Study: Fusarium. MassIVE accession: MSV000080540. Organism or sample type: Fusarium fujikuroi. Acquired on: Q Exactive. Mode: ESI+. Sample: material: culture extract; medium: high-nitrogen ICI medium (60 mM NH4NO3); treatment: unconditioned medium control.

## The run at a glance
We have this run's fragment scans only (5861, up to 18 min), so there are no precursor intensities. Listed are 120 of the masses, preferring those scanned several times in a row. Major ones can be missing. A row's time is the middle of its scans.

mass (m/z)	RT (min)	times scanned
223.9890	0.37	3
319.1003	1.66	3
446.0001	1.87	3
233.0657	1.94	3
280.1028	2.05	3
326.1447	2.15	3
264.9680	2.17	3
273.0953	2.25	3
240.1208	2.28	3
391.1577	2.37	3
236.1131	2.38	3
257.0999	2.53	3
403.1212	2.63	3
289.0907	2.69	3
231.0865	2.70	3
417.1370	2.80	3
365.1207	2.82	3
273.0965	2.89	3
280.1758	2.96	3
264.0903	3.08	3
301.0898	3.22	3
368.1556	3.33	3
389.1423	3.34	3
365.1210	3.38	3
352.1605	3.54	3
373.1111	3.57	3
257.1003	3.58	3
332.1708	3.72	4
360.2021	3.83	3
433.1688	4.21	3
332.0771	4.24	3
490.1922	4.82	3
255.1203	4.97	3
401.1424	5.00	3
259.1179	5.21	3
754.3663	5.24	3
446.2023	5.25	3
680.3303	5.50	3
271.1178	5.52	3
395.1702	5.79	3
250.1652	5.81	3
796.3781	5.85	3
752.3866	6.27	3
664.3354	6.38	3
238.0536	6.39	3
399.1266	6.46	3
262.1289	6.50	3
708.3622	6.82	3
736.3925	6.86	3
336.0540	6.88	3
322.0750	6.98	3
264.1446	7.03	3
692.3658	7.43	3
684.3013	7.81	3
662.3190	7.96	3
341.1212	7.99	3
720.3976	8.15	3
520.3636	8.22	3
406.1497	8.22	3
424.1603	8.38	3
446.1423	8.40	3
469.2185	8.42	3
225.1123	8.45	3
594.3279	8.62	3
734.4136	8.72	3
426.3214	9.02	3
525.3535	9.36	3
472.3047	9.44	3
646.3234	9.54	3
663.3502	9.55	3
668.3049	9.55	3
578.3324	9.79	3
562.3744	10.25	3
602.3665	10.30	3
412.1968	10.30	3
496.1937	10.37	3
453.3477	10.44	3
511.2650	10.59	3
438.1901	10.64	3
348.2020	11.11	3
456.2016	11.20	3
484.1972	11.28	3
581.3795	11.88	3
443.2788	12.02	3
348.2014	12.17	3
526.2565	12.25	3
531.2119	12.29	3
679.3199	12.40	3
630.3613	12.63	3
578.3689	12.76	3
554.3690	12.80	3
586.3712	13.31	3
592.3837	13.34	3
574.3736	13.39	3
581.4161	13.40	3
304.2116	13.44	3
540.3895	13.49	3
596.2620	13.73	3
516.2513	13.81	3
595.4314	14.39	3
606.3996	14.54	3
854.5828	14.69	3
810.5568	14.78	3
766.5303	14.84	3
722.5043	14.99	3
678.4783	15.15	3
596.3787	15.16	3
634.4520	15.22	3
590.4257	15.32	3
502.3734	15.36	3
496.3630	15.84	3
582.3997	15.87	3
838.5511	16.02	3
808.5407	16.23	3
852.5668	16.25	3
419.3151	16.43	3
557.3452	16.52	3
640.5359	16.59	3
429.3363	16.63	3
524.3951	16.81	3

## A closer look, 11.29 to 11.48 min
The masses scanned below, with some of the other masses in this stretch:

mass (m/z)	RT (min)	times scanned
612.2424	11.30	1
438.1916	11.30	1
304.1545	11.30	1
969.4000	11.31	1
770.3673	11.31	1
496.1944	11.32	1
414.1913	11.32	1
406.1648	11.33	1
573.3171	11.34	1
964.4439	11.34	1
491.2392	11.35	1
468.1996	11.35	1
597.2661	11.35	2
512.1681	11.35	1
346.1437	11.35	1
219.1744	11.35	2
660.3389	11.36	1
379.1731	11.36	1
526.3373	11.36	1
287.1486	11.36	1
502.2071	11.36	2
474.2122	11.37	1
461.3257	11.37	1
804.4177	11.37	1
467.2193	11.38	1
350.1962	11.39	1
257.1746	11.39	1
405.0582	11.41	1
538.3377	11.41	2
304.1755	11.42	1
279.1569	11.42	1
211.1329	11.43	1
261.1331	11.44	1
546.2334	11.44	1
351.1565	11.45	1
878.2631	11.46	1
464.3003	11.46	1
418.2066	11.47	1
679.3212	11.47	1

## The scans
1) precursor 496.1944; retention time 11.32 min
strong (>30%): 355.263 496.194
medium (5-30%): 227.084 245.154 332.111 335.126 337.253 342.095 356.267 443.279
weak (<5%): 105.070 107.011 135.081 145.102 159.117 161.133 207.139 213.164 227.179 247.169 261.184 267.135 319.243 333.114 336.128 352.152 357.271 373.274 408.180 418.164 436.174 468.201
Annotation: Composition C25H31NNaO8+; not identified further. This scan alone may not settle the call. Some main peaks are unassigned, so the spectrum may be mixed.

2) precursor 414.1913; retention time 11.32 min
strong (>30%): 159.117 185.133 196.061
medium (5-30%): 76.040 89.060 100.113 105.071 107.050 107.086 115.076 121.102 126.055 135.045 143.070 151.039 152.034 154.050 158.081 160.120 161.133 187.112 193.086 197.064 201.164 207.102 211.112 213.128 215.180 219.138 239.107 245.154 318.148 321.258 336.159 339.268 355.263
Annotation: Likely formula C23H27NO6 ([M+H]+, ion C23H28NO6+). Confidence 0.83.
Fragment ions: 76.040 = C2H6NO2+ | 100.113 = C6H14N+ | 105.071 = C8H9+ | 107.050 = C7H7O+ | 107.086 = C8H11+ | 115.076 = C6H11O2+ | 121.102 = C9H13+ | 126.055 = C6H8NO2+ | 135.045 = C8H7O2+ | 151.039 = C8H7O3+ | 152.034 = C7H6NO3+ | 154.050 = C7H8NO3+ | 158.081 = C7H12NO3+ | 159.117 = C12H15+ | 161.133 = C12H17+ | 185.133 = C14H17+ | 187.112 = C13H15O+ | 193.086 = C11H13O3+ | 196.061 = C9H10NO4+ | 201.164 = C15H21+ | 207.102 = C12H15O3+ | 211.112 = C15H15O+ | 213.128 = C15H17O+ | 215.180 = C16H23+ | 219.138 = C14H19O2+ | 239.107 = C16H15O2+ | 245.154 = C16H21O2+ | 336.159 = C21H22NO3+ (C2H6O3 lost)

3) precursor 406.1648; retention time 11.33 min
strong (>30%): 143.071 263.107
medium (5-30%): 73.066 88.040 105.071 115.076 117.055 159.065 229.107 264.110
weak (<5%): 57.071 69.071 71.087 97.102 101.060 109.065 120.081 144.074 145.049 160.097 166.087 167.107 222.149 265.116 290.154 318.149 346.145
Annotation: Tentative formulas, best first: C24H24NO5+ 0.78. If right, neutral C24H23NO5, [M+H]+. Assuming C24H24NO5+: peaks explained: 263.107 C18H15O2+, 229.107 C11H17O5+, 159.065 C7H11O4+, 117.055 C5H9O3+, 115.076 C6H11O2+, 105.071 C8H9+, 101.060 C5H9O2+, 88.040 C3H6NO2+, 73.066 C4H9O+. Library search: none.

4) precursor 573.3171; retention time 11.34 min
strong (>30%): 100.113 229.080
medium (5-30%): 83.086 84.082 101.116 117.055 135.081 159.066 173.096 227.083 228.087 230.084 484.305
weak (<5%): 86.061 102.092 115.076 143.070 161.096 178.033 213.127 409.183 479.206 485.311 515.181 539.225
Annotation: Fragments with one fitting formula: 135.081 C9H11O+, 117.055 C5H9O3+, 100.113 C6H14N+, 84.082 C5H10N+, 83.086 C6H11+. No formula scored well. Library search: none.

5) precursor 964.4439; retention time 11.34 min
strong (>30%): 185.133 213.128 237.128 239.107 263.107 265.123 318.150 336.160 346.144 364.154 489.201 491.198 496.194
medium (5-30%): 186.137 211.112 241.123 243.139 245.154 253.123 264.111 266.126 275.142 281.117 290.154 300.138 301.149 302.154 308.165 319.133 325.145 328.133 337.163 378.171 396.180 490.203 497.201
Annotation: Likely formula C25H31NO8 ([2M+NH4]+, ion C50H66N3O16+). Another ion of the same compound would help confirm this. Confidence 0.72.
Fragment ions: 185.133 = C14H17+ | 211.112 = C15H15O+ | 213.128 = C15H17O+ | 237.128 = C17H17O+ | 239.107 = C16H15O2+ | 241.123 = C16H17O2+ | 243.139 = C16H19O2+ | 245.154 = C16H21O2+ | 253.123 = C17H17O2+ | 263.107 = C18H15O2+ | 265.123 = C18H17O2+ | 281.117 = C18H17O3+ | 290.154 = C20H20NO+ | 300.138 = C21H18NO+ | 301.149 = C11H25O9+ | 302.154 = C21H20NO+ | 308.165 = C20H22NO2+ | 318.150 = C21H20NO2+ | 319.133 = C21H19O3+ | 325.145 = C20H21O4+ | 328.133 = C22H18NO2+ | 336.160 = C21H22NO3+ | 346.144 = C22H20NO3+ | 364.154 = C22H22NO4+ | 378.171 = C23H24NO4+ | 396.180 = C23H26NO5+ | 489.201 = C25H31NO9+•

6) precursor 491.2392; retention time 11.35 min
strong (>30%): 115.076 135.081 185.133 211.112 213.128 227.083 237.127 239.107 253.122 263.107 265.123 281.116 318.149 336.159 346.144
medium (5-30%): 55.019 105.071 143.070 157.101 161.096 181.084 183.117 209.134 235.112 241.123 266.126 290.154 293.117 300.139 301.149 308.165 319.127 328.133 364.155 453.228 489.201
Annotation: Appears at about the same time as scan 5, and together they fit one molecule, C25H31NO8, as [2M+NH4]+ there and [M+NH4]+ here. So this ion is probably C25H35N2O8+.
Candidates for C25H31NO8 [M+NH4]+, with the chance of each: CC=C(C=C(C)C=C(C)C=CC=C(C)C(=O)C12OC1C(O)(CCOC(C)=O)NC2=O)C(=O)OC (in silico) 12% | not listed 88%
Fragment ions: 55.019 = C3H3O+ | 105.071 = C8H9+ | 115.076 = C6H11O2+ | 135.081 = C9H11O+ | 157.101 = C12H13+ | 161.096 = C11H13O+ | 183.117 = C14H15+ | 185.133 = C14H17+ | 209.134 = C16H17+ | 211.112 = C15H15O+ | 213.128 = C15H17O+ | 227.083 = C13H11N2O2+ | 235.112 = C17H15O+ | 237.127 = C17H17O+ | 239.107 = C16H15O2+ | 241.123 = C16H17O2+ | 253.122 = C17H17O2+ | 263.107 = C18H15O2+ | 265.123 = C18H17O2+ | 308.165 = C20H22NO2+ | 319.127 = C13H21NO8+• | 328.133 = C22H18NO2+ | 346.144 = C22H20NO3+ | 364.155 = C22H22NO4+

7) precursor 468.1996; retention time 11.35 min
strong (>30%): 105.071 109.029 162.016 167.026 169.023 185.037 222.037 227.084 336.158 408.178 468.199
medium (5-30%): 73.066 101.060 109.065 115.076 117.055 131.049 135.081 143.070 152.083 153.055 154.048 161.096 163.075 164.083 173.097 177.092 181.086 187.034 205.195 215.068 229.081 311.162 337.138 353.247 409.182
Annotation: Ion formula probably C24H31NNaO7+. Confidence 0.56.
Fragment ions: 73.066 = C4H9O+ | 101.060 = C5H9O2+ | 105.071 = C8H9+ | 109.029 = C6H5O2+ | 109.065 = C7H9O+ | 115.076 = C6H11O2+ | 117.055 = C5H9O3+ | 131.049 = C9H7O+ | 135.081 = C9H11O+ | 152.083 = C9H12O2+• | 153.055 = C8H9O3+ | 154.048 = C5H9NNaO3+ | 161.096 = C11H13O+ | 162.016 = C6H5NNaO3+ | 163.075 = C10H11O2+ | 164.083 = C10H12O2+• | 173.097 = C12H13O+ | 177.092 = C11H13O2+ | 181.086 = C10H13O3+ | 205.195 = C15H25+ | 215.068 = C11H12NaO3+ | 222.037 = C8H9NNaO5+ | 311.162 = C18H24NaO3+ | 336.158 = C19H23NNaO3+ | 408.178 = C22H27NNaO5+ (C2H4O2 lost) | 468.199 = C24H31NNaO7+ (precursor)

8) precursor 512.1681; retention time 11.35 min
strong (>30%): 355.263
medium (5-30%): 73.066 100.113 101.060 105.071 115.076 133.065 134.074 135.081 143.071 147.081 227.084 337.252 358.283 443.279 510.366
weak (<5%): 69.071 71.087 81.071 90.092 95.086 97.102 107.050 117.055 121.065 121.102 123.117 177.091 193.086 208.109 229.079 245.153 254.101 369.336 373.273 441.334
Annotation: Ion formula probably C25H31KNO8+. Another ion of the same compound would help confirm this. Some main peaks are unassigned, so the spectrum may be mixed.

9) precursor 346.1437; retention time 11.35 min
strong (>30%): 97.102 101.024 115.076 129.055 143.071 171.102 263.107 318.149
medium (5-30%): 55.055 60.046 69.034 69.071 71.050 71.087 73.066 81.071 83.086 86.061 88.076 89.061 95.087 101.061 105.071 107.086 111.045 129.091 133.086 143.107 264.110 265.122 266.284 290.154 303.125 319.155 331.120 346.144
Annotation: Ion formula probably C22H20NO3+. Another ion of the same compound would help confirm this. Confidence 0.77.
Fragment ions: 55.055 = C4H7+ | 60.046 = C2H6NO+ | 69.034 = C4H5O+ | 69.071 = C5H9+ | 71.050 = C4H7O+ | 71.087 = C5H11+ | 73.066 = C4H9O+ | 81.071 = C6H9+ | 83.086 = C6H11+ | 86.061 = C4H8NO+ | 88.076 = C4H10NO+ | 95.087 = C7H11+ | 101.024 = C4H5O3+ | 101.061 = C5H9O2+ | 105.071 = C8H9+ | 107.086 = C8H11+ | 111.045 = C6H7O2+ | 115.076 = C6H11O2+ | 129.055 = C6H9O3+ | 263.107 = C18H15O2+ (C4H5NO lost) | 265.122 = C18H17O2+ (C4H3NO lost) | 290.154 = C20H20NO+ (C2O2 lost) | 318.149 = C21H20NO2+ (CO lost) | 331.120 = C21H17NO3+• | 346.144 = C22H20NO3+ (precursor)

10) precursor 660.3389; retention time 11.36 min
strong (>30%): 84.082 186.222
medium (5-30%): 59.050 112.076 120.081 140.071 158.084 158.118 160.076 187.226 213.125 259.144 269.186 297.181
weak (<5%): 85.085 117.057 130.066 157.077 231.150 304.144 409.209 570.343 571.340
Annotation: Likely formula C36H45N5O7 ([M+H]+, ion C36H46N5O7+). Confidence 0.98.
Fragment ions: 84.082 = C5H10N+ | 112.076 = C6H10NO+ | 120.081 = C8H10N+ | 130.066 = C9H8N+ | 140.071 = C7H10NO2+ | 158.118 = C8H16NO2+ | 160.076 = C10H10NO+ | 186.222 = C12H28N+ | 213.125 = C10H17N2O3+ | 259.144 = C15H19N2O2+ | 269.186 = C14H25N2O3+ | 297.181 = C15H25N2O4+

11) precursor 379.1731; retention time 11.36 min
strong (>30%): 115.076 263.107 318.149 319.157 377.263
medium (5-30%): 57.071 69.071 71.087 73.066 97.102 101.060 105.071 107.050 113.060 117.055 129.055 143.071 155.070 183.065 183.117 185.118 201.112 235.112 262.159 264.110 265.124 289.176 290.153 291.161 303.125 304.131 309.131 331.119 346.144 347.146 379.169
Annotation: Ion formula probably C23H24NO4+. The selected precursor is its M+1 isotope peak. Confidence 0.69.

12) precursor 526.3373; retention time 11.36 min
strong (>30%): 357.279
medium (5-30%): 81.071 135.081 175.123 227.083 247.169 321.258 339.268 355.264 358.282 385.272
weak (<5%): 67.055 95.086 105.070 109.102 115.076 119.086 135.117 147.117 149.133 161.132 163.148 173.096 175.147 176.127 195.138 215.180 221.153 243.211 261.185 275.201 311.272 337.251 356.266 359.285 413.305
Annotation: Ion formula probably C28H48NO8+. Another ion of the same compound would help confirm this. Confidence 0.55.
Fragment ions: 81.071 = C6H9+ | 95.086 = C7H11+ | 109.102 = C8H13+ | 135.081 = C9H11O+ | 215.180 = C16H23+ | 221.153 = C14H21O2+ | 247.169 = C16H23O2+ | 275.201 = C18H27O2+ | 357.279 = C24H37O2+ | 413.305 = C27H41O3+

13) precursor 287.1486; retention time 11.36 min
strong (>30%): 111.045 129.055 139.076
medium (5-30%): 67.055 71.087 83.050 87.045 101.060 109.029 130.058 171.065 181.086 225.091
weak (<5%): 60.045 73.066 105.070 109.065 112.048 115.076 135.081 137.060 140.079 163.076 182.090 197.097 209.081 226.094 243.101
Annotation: Likely formula C14H22O6 ([M+H]+, ion C14H23O6+). Confidence 0.86.
Fragment ions: 67.055 = C5H7+ | 71.087 = C5H11+ | 83.050 = C5H7O+ | 87.045 = C4H7O2+ | 101.060 = C5H9O2+ | 105.070 = C8H9+ | 109.029 = C6H5O2+ | 111.045 = C6H7O2+ | 129.055 = C6H9O3+ | 135.081 = C9H11O+ | 139.076 = C8H11O2+ | 171.065 = C8H11O4+ | 181.086 = C10H13O3+ | 209.081 = C11H13O4+

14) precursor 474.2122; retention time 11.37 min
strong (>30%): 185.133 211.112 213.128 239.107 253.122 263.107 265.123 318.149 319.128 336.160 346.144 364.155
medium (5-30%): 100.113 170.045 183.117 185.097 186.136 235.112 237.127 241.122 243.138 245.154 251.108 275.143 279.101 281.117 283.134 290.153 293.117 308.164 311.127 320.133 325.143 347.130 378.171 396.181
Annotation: Reads as calcium adduct ion (CaC16H39N4O7Cl+). Confidence 0.51.

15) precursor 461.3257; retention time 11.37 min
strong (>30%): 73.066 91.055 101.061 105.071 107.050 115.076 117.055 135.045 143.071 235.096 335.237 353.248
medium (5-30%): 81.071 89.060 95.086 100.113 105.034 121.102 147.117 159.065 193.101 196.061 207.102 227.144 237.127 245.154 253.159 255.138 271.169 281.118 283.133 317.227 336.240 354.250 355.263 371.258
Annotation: Ion formula probably C28H45O5+. Confidence 0.59.
Fragment ions: 73.066 = C4H9O+ | 81.071 = C6H9+ | 91.055 = C7H7+ | 95.086 = C7H11+ | 101.061 = C5H9O2+ | 105.034 = C7H5O+ | 105.071 = C8H9+ | 107.050 = C7H7O+ | 115.076 = C6H11O2+ | 117.055 = C5H9O3+ | 121.102 = C9H13+ | 135.045 = C8H7O2+ | 147.117 = C11H15+ | 159.065 = C7H11O4+ | 193.101 = C15H13+ | 207.102 = C12H15O3+ | 227.144 = C16H19O+ | 235.096 = C13H15O4+ | 237.127 = C17H17O+ | 245.154 = C16H21O2+ | 253.159 = C18H21O+ | 271.169 = C18H23O2+ | 355.263 = C24H35O2+ | 371.258 = C24H35O3+ (C4H10O2 lost)

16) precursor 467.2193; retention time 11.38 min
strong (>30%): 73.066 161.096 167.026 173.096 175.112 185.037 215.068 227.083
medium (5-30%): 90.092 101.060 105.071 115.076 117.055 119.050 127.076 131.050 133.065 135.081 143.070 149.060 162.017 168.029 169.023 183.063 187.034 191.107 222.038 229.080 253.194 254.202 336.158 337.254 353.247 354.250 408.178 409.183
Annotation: Fragments with one fitting formula: 135.081 C9H11O+, 127.076 C7H11O2+, 117.055 C5H9O3+, 115.076 C6H11O2+, 105.071 C8H9+, 101.060 C5H9O2+, 90.092 C4H12NO+. No formula scored well. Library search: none.

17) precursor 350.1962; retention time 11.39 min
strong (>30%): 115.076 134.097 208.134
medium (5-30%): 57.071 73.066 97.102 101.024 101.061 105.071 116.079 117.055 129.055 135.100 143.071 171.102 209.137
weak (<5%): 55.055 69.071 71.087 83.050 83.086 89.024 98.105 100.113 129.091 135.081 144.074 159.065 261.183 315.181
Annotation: Ion formula probably C19H28NO5+. Confidence 0.56.
Fragment ions: 57.071 = C4H9+ | 71.087 = C5H11+ | 73.066 = C4H9O+ | 83.086 = C6H11+ | 97.102 = C7H13+ | 101.024 = C4H5O3+ | 101.061 = C5H9O2+ | 105.071 = C8H9+ | 115.076 = C6H11O2+ | 117.055 = C5H9O3+ | 129.055 = C6H9O3+ | 134.097 = C9H12N+ | 171.102 = C9H15O3+ | 208.134 = C12H18NO2+

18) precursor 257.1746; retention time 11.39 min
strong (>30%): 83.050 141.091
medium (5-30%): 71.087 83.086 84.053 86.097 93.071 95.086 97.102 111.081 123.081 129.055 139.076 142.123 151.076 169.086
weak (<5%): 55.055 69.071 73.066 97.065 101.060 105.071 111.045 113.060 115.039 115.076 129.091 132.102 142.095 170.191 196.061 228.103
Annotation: Fragments with one fitting formula: 141.091 C8H13O2+, 129.055 C6H9O3+, 123.081 C8H11O+, 111.081 C7H11O+, 97.102 C7H13+, 95.086 C7H11+, 93.071 C7H9+, 86.097 C5H12N+, 83.086 C6H11+, 83.050 C5H7O+, 71.087 C5H11+. Possible markers: 86.097 (leucine or isoleucine immonium). No formula scored well. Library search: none.

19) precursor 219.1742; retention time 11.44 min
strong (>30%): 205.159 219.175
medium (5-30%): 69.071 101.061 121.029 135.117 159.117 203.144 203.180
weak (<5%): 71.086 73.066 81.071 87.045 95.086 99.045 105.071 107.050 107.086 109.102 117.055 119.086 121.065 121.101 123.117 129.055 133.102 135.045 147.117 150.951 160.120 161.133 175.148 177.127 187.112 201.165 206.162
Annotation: Composition C15H23O+; not identified further. Confidence 1.00.
Candidates for C15H24O2 [M+H-H2O]+, with the chance of each: 2,6-di-tert-butyl-4-methoxyphenol, COc1cc(C(C)(C)C)c(O)c(C(C)(C)C)c1 12% | 3,5-Di-tert-butyl-4-hydroxybenzyl alcohol, CC(C)(C)c1cc(CO)cc(C(C)(C)C)c1O 10% | not listed 78%
Fragment ions: 69.071 = C5H9+ | 73.066 = C4H9O+ | 95.086 = C7H11+ | 105.071 = C8H9+ | 107.050 = C7H7O+ | 107.086 = C8H11+ | 109.102 = C8H13+ | 119.086 = C9H11+ | 121.065 = C8H9O+ (C7H14 lost) | 121.101 = C9H13+ (C6H10O lost) | 123.117 = C9H15+ (C6H8O lost) | 133.102 = C10H13+ (C5H10O lost) | 135.117 = C10H15+ (C5H8O lost) | 147.117 = C11H15+ (C4H8O lost) | 159.117 = C12H15+ (C3H8O lost) | 161.133 = C12H17+ (C3H6O lost) | 177.127 = C12H17O+ (C3H6 lost) | 201.165 = C15H21+ (H2O lost) | 203.144 = C14H19O+ (CH4 lost) | 205.159 = C14H21O+ (CH2 lost) | 219.175 = C15H23O+ (precursor)

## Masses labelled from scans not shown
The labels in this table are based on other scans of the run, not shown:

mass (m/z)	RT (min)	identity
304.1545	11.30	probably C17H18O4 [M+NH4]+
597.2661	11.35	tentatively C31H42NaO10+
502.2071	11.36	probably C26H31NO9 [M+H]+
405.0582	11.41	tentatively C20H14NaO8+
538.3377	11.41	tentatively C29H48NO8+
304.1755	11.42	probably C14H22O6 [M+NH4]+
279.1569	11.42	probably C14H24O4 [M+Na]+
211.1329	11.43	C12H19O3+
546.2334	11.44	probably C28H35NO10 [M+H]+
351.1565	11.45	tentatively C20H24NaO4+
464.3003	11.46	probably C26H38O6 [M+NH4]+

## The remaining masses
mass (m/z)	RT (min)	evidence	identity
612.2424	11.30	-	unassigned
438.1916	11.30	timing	probably [M+H-2H2O]+ of the molecule that gives 491.2392 (C25H31NO8)
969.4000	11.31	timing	probably [2M+Na]+ of the molecule that gives 491.2392 (C25H31NO8)
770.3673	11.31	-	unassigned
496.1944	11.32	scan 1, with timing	probably [M+Na]+ of the molecule that gives 491.2392 (C25H31NO8)
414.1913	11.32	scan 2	probably C23H27NO6 [M+H]+
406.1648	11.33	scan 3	unassigned
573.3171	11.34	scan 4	unassigned
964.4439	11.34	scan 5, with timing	probably [2M+NH4]+ of the molecule that gives 491.2392 (C25H31NO8)
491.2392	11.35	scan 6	probably C25H31NO8 [M+NH4]+
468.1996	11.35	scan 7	tentatively C24H31NNaO7+
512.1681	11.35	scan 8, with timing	probably [M+K]+ of the molecule that gives 491.2392 (C25H31NO8)
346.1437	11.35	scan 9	tentatively C22H20NO3+
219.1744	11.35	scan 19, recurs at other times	C15H23O+ (perhaps background, or a peak's tail)
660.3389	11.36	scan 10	probably C36H45N5O7 [M+H]+
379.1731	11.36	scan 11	perhaps an isotope peak of C23H24NO4+
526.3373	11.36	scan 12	tentatively C28H48NO8+
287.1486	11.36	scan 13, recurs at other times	probably C14H22O6 [M+H]+ (perhaps background, or a peak's tail)
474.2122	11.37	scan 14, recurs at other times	probably a calcium adduct ion (perhaps background, or a peak's tail)
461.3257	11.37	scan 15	tentatively C28H45O5+
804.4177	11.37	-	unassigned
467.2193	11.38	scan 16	unassigned
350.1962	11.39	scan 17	tentatively C19H28NO5+
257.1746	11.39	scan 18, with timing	probably [M+H]+ of the molecule that gives 279.1569 (C14H24O4)
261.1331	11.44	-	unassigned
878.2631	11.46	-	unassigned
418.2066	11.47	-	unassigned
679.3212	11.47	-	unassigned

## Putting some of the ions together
- At 11.35 min, 6 masses probably come from one molecule, C25H31NO8: 491.2392 [M+NH4]+, 496.1944 [M+Na]+, 512.1681 [M+K]+, 438.1916 [M+H-2H2O]+, 969.4000 [2M+Na]+ and 964.4439 [2M+NH4]+.
- At 11.42 min, 2 masses probably come from one molecule, C14H24O4: 279.1569 [M+Na]+ and 257.1746 [M+H]+.